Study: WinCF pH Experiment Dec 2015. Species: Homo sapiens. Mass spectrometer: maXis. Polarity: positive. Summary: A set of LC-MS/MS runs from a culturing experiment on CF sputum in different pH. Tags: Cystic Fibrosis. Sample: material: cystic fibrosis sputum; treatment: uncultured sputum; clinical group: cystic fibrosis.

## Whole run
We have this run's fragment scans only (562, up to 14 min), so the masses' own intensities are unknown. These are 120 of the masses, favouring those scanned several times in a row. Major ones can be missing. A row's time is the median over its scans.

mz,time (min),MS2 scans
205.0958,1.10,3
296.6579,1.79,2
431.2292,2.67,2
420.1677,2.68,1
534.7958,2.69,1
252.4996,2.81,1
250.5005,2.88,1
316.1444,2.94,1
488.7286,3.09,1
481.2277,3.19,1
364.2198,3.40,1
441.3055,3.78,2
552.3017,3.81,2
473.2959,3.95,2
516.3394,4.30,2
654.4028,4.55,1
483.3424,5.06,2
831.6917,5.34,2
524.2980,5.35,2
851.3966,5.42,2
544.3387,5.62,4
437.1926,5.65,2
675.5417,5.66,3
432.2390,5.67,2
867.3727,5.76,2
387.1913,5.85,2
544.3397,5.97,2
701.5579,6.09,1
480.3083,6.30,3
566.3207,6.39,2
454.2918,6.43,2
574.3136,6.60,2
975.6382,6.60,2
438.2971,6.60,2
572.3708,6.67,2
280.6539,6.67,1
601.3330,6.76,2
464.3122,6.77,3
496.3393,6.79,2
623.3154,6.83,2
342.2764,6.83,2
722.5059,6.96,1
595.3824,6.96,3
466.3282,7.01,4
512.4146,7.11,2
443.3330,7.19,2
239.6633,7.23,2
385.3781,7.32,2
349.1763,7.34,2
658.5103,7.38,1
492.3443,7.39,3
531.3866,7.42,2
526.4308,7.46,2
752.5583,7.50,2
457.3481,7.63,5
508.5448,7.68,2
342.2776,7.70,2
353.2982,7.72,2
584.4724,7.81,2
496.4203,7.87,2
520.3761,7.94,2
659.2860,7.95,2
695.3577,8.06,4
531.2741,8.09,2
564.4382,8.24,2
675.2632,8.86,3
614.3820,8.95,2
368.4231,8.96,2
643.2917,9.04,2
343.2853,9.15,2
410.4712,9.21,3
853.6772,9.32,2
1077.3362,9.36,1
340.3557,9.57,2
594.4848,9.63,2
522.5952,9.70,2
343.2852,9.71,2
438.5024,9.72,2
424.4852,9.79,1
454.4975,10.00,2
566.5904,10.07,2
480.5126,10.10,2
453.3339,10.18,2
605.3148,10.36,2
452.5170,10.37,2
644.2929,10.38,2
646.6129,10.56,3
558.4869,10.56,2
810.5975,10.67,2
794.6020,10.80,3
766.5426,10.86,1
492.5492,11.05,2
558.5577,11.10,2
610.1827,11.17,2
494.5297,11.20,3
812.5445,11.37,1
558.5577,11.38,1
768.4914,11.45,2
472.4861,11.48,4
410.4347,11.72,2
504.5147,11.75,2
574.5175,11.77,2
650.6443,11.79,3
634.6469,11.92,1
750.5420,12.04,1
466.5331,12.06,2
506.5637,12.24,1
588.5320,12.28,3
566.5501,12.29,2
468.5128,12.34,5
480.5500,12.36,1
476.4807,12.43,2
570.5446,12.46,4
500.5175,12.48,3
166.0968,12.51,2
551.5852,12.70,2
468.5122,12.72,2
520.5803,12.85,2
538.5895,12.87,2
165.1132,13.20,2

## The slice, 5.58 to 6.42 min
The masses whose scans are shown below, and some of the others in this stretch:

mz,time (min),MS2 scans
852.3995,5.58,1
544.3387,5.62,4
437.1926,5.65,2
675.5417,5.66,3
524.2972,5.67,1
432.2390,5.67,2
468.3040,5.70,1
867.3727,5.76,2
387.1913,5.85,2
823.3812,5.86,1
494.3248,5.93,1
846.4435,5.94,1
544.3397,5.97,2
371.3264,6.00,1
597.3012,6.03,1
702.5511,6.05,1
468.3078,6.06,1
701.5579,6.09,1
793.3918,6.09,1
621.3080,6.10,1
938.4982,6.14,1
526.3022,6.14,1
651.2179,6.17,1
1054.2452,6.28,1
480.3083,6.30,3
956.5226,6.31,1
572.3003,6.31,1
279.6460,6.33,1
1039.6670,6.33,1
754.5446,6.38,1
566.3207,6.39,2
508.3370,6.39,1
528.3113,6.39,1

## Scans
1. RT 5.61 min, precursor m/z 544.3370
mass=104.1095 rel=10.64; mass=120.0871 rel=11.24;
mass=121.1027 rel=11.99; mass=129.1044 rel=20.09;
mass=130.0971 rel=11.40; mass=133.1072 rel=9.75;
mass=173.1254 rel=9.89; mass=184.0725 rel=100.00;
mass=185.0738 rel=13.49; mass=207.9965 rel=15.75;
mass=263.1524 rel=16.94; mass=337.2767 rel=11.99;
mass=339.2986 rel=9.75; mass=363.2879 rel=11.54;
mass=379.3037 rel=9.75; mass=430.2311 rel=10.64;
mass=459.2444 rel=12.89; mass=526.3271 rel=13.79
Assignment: Ion C28H51NO7P+, likely [M+H]+ of C28H50NO7P; structure open. (p = 0.81).
Assigned peaks: 526.3271: C28H49NO6P+ | 430.2311: C21H37NO6P+ | 363.2879: C23H39O3+ | 263.1524: C15H21NO3+•

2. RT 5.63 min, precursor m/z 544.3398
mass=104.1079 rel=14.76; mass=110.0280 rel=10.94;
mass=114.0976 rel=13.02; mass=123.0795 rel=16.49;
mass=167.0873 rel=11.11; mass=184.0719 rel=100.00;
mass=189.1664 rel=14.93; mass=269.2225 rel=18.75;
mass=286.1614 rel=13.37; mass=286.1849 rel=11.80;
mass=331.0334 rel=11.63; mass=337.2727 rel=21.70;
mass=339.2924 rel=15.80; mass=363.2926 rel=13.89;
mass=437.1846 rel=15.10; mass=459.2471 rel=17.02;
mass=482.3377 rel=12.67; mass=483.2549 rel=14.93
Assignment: Ion C28H51NO7P+, likely [M+H]+ of C28H50NO7P; structure open. A better scan would help confirm this. (p = 0.75).
Assigned peaks: 482.3377: C27H49NO4P+ | 459.2471: C23H40O7P+ | 363.2926: C26H37N+• | 339.2924: C24H37N+• | 337.2727: C21H37O3+ | 123.0795: C8H11O+

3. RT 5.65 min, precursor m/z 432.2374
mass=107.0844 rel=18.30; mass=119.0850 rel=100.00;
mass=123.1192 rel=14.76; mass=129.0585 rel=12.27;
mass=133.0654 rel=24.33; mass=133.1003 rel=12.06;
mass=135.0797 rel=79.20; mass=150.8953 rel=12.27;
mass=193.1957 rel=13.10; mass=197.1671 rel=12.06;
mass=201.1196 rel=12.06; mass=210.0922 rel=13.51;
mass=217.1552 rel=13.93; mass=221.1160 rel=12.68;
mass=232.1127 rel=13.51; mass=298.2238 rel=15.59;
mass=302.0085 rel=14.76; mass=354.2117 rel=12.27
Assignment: Ion formula probably C24H34NO6+. A better scan would help confirm this.

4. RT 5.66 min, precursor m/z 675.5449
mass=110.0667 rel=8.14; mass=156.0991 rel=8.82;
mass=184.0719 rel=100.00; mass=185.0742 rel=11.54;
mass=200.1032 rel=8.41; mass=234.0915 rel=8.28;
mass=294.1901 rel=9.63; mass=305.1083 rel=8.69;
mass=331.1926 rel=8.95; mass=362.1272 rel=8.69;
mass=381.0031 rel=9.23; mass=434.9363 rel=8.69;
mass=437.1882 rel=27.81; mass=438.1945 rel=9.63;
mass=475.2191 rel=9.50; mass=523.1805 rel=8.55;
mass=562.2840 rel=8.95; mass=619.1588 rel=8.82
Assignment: A weak lead: SM 32:1;O2, C37H75N2O6P, [M+H]+. A better scan would help confirm this. (p = 0.69).
Assigned peaks: 200.1032: C6H19NO4P+

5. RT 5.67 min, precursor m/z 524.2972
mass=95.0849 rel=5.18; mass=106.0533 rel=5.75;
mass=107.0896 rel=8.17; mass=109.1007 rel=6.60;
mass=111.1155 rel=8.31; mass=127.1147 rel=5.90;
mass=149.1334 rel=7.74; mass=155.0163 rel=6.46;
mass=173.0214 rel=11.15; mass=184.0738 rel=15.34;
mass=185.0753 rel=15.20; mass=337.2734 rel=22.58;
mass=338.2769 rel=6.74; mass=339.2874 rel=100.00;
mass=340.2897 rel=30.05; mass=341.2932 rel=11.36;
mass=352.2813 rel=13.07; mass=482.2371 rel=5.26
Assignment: Ion C24H47NO9P+, likely [M+H]+ of C24H46NO9P; structure open. (p = 0.84).
Assigned peaks: 352.2813: C21H38NO3+ | 339.2874: C21H39O3+ | 337.2734: C21H37O3+ | 111.1155: C8H15+ | 109.1007: C8H13+ | 95.0849: C7H11+

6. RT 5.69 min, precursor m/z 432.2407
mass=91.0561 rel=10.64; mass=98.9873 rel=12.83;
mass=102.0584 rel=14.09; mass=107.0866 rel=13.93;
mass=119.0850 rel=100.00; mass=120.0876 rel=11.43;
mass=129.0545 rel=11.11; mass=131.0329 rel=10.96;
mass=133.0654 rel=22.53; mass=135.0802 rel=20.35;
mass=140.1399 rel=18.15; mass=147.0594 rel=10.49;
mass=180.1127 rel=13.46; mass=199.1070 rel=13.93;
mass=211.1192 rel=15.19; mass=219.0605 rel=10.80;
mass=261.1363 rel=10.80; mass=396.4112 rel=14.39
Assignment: Small ions: 119.0850 C9H11+.

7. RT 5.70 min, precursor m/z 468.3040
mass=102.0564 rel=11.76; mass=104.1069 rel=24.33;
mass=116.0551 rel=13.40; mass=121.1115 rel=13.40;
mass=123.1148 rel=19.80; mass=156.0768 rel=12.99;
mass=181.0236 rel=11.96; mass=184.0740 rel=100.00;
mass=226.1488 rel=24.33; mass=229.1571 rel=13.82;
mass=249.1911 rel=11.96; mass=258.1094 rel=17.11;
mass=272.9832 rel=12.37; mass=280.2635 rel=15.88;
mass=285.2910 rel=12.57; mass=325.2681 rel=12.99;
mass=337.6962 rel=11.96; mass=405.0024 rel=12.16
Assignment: Fragments are those of a lysophosphatidylcholine. Mass fits LPC 14:0, C22H46NO7P, as [M+H]+.
Assigned peaks: 280.2635: C18H34NO+ | 258.1094: C8H21NO6P+ | 229.1571: C16H21O+ | 156.0768: C4H15NO3P+ | 104.1069: C5H14NO+

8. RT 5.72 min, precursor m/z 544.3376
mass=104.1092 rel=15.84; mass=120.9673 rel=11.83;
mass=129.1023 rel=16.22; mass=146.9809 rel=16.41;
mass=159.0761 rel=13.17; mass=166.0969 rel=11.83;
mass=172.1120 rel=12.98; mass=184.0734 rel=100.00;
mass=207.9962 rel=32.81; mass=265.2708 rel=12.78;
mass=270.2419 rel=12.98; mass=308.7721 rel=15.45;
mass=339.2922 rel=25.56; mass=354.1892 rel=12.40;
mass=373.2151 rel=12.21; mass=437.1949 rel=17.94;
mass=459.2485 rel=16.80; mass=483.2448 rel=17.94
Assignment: Ion formula probably C28H51NO7P+. (p = 0.60).
Assigned peaks: 459.2485: C23H40O7P+ | 373.2151: C19H34O5P+ | 339.2922: C24H37N+• | 270.2419: C16H32NO2+ | 172.1120: C12H14N+ | 120.9673: C2H2O4P+

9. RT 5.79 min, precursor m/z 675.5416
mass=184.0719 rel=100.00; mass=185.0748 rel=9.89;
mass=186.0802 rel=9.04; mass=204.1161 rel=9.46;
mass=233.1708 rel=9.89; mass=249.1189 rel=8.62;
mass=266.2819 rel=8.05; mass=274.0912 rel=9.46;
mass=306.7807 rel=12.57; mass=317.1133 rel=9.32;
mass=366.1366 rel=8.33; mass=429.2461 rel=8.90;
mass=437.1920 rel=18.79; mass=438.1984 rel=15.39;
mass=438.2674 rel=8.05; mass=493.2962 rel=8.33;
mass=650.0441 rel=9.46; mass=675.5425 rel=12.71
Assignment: [M+H]+ of SM 32:1;O2, C37H75N2O6P (rule-based lipid annotation).
Assigned peaks: 675.5425: precursor | 266.2819: C18H36N+

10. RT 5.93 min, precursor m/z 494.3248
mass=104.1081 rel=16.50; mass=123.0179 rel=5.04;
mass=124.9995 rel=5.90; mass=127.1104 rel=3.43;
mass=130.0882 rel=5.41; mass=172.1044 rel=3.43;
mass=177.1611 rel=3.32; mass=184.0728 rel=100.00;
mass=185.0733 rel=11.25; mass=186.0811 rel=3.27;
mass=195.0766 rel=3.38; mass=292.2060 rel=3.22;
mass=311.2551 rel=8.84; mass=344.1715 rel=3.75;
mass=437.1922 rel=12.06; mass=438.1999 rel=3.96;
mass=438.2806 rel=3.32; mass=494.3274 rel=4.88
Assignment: Small ions: 123.0179 C5H3N2O2+. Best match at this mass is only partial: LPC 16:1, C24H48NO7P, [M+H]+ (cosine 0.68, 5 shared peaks).

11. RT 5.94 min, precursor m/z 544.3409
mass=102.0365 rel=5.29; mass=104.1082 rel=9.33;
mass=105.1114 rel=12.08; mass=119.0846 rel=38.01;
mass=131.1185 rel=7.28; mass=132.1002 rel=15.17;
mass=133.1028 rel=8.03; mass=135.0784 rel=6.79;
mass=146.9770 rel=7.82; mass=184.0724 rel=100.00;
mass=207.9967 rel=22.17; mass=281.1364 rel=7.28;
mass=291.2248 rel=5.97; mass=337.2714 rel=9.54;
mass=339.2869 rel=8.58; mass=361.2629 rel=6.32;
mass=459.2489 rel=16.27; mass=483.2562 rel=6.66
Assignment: Ion C28H51NO7P+, likely [M+H]+ of C28H50NO7P; structure open. A better scan would help confirm this. (p = 0.86).
Assigned peaks: 459.2489: C23H40O7P+ | 339.2869: C21H39O3+ | 337.2714: C21H37O3+ | 119.0846: C9H11+

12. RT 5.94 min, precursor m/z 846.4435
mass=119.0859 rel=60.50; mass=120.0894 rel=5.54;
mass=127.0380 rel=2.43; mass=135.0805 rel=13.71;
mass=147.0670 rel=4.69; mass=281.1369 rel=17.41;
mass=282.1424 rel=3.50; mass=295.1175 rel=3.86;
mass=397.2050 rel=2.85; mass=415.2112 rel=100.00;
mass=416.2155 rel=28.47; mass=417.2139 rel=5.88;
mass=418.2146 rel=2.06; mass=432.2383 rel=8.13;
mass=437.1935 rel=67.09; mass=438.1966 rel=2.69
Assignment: Ion formula probably C48H64NO12+. This ion alone may not settle the call. (p = 0.51).
Assigned peaks: 437.1935: C26H29O6+ | 432.2383: C24H34NO6+ | 415.2112: C24H31O6+ | 281.1369: C15H21O5+ | 135.0805: C9H11O+ | 119.0859: C9H11+

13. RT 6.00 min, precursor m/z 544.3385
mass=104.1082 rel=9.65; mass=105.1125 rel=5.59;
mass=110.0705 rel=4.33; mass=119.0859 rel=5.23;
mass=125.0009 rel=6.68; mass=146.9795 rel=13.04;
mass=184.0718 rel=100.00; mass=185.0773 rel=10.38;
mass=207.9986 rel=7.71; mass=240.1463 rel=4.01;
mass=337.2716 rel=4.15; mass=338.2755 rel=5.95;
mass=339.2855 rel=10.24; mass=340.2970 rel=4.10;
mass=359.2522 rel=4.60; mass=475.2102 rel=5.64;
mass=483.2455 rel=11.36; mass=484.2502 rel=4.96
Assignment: A weak lead: LPC 20:4, C28H50NO7P, [M+H]+. (p = 0.54).
Assigned peaks: 340.2970: C24H38N+ | 337.2716: C21H37O3+ | 207.9986: C5H7NO6P+ | 119.0859: C9H11+

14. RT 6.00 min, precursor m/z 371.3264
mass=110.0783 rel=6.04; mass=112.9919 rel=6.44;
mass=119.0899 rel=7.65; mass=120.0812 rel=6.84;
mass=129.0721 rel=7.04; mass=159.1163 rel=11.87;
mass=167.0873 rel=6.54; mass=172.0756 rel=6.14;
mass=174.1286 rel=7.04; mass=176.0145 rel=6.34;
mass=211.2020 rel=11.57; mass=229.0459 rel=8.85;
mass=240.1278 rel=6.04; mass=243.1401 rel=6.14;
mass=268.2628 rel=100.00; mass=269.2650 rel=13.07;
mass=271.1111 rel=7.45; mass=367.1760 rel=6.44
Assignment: Ion formula probably C21H43N2O3+. A better scan would help confirm this. (p = 0.79).
Assigned peaks: 268.2628: C17H34NO+ | 159.1163: C12H15+ | 120.0812: C8H10N+

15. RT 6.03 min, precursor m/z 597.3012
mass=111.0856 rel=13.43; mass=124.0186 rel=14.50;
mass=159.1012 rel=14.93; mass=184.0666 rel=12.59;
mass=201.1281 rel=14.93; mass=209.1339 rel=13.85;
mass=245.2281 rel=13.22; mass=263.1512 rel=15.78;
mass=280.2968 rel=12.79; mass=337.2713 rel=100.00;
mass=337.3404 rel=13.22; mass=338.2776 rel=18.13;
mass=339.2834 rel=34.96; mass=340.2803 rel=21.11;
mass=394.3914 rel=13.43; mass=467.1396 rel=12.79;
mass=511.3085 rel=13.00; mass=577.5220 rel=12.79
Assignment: Ion formula probably C27H50O12P+. A better scan would help confirm this.

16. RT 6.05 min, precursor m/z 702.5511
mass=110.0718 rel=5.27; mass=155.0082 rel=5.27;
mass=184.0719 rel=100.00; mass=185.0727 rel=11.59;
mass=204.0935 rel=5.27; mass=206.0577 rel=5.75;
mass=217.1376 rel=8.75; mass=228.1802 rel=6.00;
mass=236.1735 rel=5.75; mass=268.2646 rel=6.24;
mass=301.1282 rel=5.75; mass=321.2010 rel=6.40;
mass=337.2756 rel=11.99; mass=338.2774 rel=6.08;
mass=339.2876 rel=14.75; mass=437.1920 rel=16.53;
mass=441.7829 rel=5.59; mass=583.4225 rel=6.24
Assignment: Likely the lipid SM 33:3;O2 (C38H73N2O6P, [M+NH4]+). (p = 0.75).
Assigned peaks: 339.2876: C21H39O3+ | 338.2774: C19H36N3O2+ | 301.1282: C13H22N2O4P+ | 236.1735: C13H22N3O+ | 206.0577: C7H13NO4P+

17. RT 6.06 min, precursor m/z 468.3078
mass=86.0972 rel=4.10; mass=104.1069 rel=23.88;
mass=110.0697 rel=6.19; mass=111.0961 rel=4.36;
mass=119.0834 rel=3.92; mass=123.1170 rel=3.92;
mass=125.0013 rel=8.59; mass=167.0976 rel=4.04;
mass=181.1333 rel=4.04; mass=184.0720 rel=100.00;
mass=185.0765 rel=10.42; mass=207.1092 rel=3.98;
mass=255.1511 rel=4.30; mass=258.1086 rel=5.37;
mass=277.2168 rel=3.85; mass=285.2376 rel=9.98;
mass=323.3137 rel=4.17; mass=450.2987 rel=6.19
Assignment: lysophosphatidylcholine; LPC 14:0; C22H46NO7P; [M+H]+. The spectrum gives chain length, not branching or attachment site.
Assigned peaks: 450.2987: C22H45NO6P+ | 258.1086: C8H21NO6P+ | 104.1069: C5H14NO+ | 86.0972: C5H12N+

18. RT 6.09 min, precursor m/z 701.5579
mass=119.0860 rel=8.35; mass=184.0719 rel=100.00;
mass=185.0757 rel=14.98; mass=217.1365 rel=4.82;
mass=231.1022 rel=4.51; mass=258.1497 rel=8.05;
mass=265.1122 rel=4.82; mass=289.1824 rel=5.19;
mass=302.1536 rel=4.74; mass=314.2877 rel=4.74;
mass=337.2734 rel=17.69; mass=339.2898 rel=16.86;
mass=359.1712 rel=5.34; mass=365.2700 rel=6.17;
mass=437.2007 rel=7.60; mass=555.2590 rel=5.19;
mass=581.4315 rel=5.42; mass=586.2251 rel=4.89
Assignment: SM 34:2;O2, C39H77N2O6P, [M+H]+; sphingomyelin by its class-specific fragments.
Assigned peaks: 359.1712: C16H28N2O5P+ | 258.1497: C16H20NO2+ | 119.0860: C9H11+

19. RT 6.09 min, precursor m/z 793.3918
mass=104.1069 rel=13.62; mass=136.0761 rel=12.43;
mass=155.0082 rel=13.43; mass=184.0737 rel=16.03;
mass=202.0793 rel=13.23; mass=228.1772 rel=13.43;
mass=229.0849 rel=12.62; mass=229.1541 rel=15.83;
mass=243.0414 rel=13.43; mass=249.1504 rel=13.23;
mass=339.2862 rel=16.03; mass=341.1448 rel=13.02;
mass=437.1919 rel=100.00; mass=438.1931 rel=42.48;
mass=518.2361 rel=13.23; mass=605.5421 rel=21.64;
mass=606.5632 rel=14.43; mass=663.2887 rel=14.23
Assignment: Small ions: 136.0761 C8H10NO+, 104.1069 C5H14NO+.

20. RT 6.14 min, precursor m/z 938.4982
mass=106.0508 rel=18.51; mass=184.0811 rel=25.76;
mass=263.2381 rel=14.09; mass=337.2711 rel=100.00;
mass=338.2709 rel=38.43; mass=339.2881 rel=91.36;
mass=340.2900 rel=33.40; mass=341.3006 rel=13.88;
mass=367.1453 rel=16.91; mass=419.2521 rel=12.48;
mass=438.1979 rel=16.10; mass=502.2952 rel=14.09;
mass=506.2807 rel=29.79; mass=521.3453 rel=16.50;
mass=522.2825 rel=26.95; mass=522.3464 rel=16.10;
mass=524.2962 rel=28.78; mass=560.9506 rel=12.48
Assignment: No confident match or formula.

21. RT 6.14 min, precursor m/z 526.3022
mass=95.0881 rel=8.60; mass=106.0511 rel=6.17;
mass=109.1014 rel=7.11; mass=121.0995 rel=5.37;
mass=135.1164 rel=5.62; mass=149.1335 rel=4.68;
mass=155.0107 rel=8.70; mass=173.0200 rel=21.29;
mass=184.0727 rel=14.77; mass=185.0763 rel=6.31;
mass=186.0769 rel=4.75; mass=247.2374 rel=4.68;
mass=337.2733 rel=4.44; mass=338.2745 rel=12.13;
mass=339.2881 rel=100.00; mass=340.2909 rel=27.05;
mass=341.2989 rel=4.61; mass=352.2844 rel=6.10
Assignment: Small ions: 135.1164 C10H15+, 109.1014 C8H13+.

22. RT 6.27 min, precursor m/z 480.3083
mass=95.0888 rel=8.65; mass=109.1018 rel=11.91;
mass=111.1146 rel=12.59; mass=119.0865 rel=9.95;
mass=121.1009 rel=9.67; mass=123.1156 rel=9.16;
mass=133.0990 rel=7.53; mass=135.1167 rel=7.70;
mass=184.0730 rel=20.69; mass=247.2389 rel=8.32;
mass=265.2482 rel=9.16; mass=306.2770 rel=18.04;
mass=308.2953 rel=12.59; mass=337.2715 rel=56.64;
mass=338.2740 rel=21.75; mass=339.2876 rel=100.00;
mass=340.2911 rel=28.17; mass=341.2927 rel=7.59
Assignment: Ion formula probably C23H47NO7P+. (p = 0.62).
Assigned peaks: 339.2876: C21H39O3+ | 337.2715: C21H37O3+ | 308.2953: C20H38NO+ | 306.2770: C20H36NO+ | 135.1167: C10H15+ | 123.1156: C9H15+ | 121.1009: C9H13+ | 109.1018: C8H13+

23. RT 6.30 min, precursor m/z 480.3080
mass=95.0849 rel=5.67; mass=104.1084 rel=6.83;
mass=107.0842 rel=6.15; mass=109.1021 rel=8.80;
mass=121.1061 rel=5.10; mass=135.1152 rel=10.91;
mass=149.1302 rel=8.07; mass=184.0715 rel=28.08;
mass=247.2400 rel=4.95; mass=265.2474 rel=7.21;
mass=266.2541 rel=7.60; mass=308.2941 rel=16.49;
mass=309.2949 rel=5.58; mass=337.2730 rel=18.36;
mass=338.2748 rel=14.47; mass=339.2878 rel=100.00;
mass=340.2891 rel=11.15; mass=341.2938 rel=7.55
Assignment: Ion formula probably C23H47NO7P+. (p = 0.82).
Assigned peaks: 339.2878: C21H39O3+ | 337.2730: C21H37O3+ | 308.2941: C20H38NO+ | 247.2400: C18H31+ | 135.1152: C10H15+ | 107.0842: C8H11+ | 95.0849: C7H11+

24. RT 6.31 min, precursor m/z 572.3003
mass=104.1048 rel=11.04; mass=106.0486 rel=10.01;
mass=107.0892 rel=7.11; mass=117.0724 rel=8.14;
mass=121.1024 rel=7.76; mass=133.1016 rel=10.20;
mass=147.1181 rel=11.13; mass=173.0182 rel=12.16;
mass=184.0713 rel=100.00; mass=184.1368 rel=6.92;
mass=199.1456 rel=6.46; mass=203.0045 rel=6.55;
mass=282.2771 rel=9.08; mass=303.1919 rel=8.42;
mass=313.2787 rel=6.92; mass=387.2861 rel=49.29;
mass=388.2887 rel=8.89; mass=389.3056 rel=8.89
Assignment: Small ions: 133.1016 C10H13+, 106.0486 C3H8NO3+.

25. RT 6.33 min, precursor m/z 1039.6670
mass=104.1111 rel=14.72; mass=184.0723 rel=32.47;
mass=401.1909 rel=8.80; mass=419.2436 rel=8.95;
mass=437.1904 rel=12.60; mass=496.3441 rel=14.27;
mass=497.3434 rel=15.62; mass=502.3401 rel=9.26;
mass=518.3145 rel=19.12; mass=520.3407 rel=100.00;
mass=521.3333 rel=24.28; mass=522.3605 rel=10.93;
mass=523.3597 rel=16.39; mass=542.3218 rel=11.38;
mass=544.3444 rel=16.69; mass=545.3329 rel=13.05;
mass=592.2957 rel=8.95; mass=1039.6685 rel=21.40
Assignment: Ion formula probably C52H101N2O14P2+. This ion alone may not settle the call. Some main peaks are unassigned, so the spectrum may be mixed.

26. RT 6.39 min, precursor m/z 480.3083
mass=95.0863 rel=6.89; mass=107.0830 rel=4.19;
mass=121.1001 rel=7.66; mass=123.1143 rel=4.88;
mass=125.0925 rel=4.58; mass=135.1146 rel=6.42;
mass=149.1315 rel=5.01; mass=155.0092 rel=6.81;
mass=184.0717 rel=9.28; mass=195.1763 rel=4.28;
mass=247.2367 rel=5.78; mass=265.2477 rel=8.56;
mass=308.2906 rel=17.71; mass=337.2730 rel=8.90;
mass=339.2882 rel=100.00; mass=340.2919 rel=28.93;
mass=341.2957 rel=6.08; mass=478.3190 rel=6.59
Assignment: Composition C23H47NO7P+; not identified further. A better scan would help confirm this. (p = 0.96).
Assigned peaks: 339.2882: C21H39O3+ | 337.2730: C21H37O3+ | 155.0092: C3H8O5P+ | 149.1315: C11H17+ | 121.1001: C9H13+ | 95.0863: C7H11+

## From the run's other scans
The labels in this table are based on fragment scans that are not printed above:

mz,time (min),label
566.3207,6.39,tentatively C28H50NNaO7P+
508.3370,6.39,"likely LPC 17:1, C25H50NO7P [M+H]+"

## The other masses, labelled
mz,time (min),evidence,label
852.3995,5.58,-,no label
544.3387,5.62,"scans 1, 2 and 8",probably C28H50NO7P [M+H]+
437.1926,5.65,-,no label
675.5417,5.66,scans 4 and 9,"SM 32:1;O2, C37H75N2O6P [M+H]+"
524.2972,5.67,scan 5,probably C24H46NO9P [M+H]+
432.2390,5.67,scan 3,tentatively C24H34NO6+
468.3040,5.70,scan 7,"LPC 14:0, C22H46NO7P [M+H]+"
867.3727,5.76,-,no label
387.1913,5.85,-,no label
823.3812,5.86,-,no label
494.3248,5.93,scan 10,no label
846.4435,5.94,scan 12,tentatively C48H64NO12+
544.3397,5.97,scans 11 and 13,"tentatively LPC 20:4, C28H50NO7P [M+H]+"
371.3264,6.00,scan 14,tentatively C21H43N2O3+
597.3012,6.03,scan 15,tentatively C27H50O12P+
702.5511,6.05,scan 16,"likely SM 33:3;O2, C38H73N2O6P [M+NH4]+"
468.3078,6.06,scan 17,"LPC 14:0, C22H46NO7P [M+H]+"
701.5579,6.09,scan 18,"SM 34:2;O2, C39H77N2O6P [M+H]+"
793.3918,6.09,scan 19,no label
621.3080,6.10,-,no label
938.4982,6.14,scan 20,no label
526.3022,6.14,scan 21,no label
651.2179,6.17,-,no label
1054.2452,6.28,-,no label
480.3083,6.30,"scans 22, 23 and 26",tentatively C23H47NO7P+
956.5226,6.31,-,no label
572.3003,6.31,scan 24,no label
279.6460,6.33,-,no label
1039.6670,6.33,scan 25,tentatively C52H101N2O14P2+ (the spectrum may be mixed)
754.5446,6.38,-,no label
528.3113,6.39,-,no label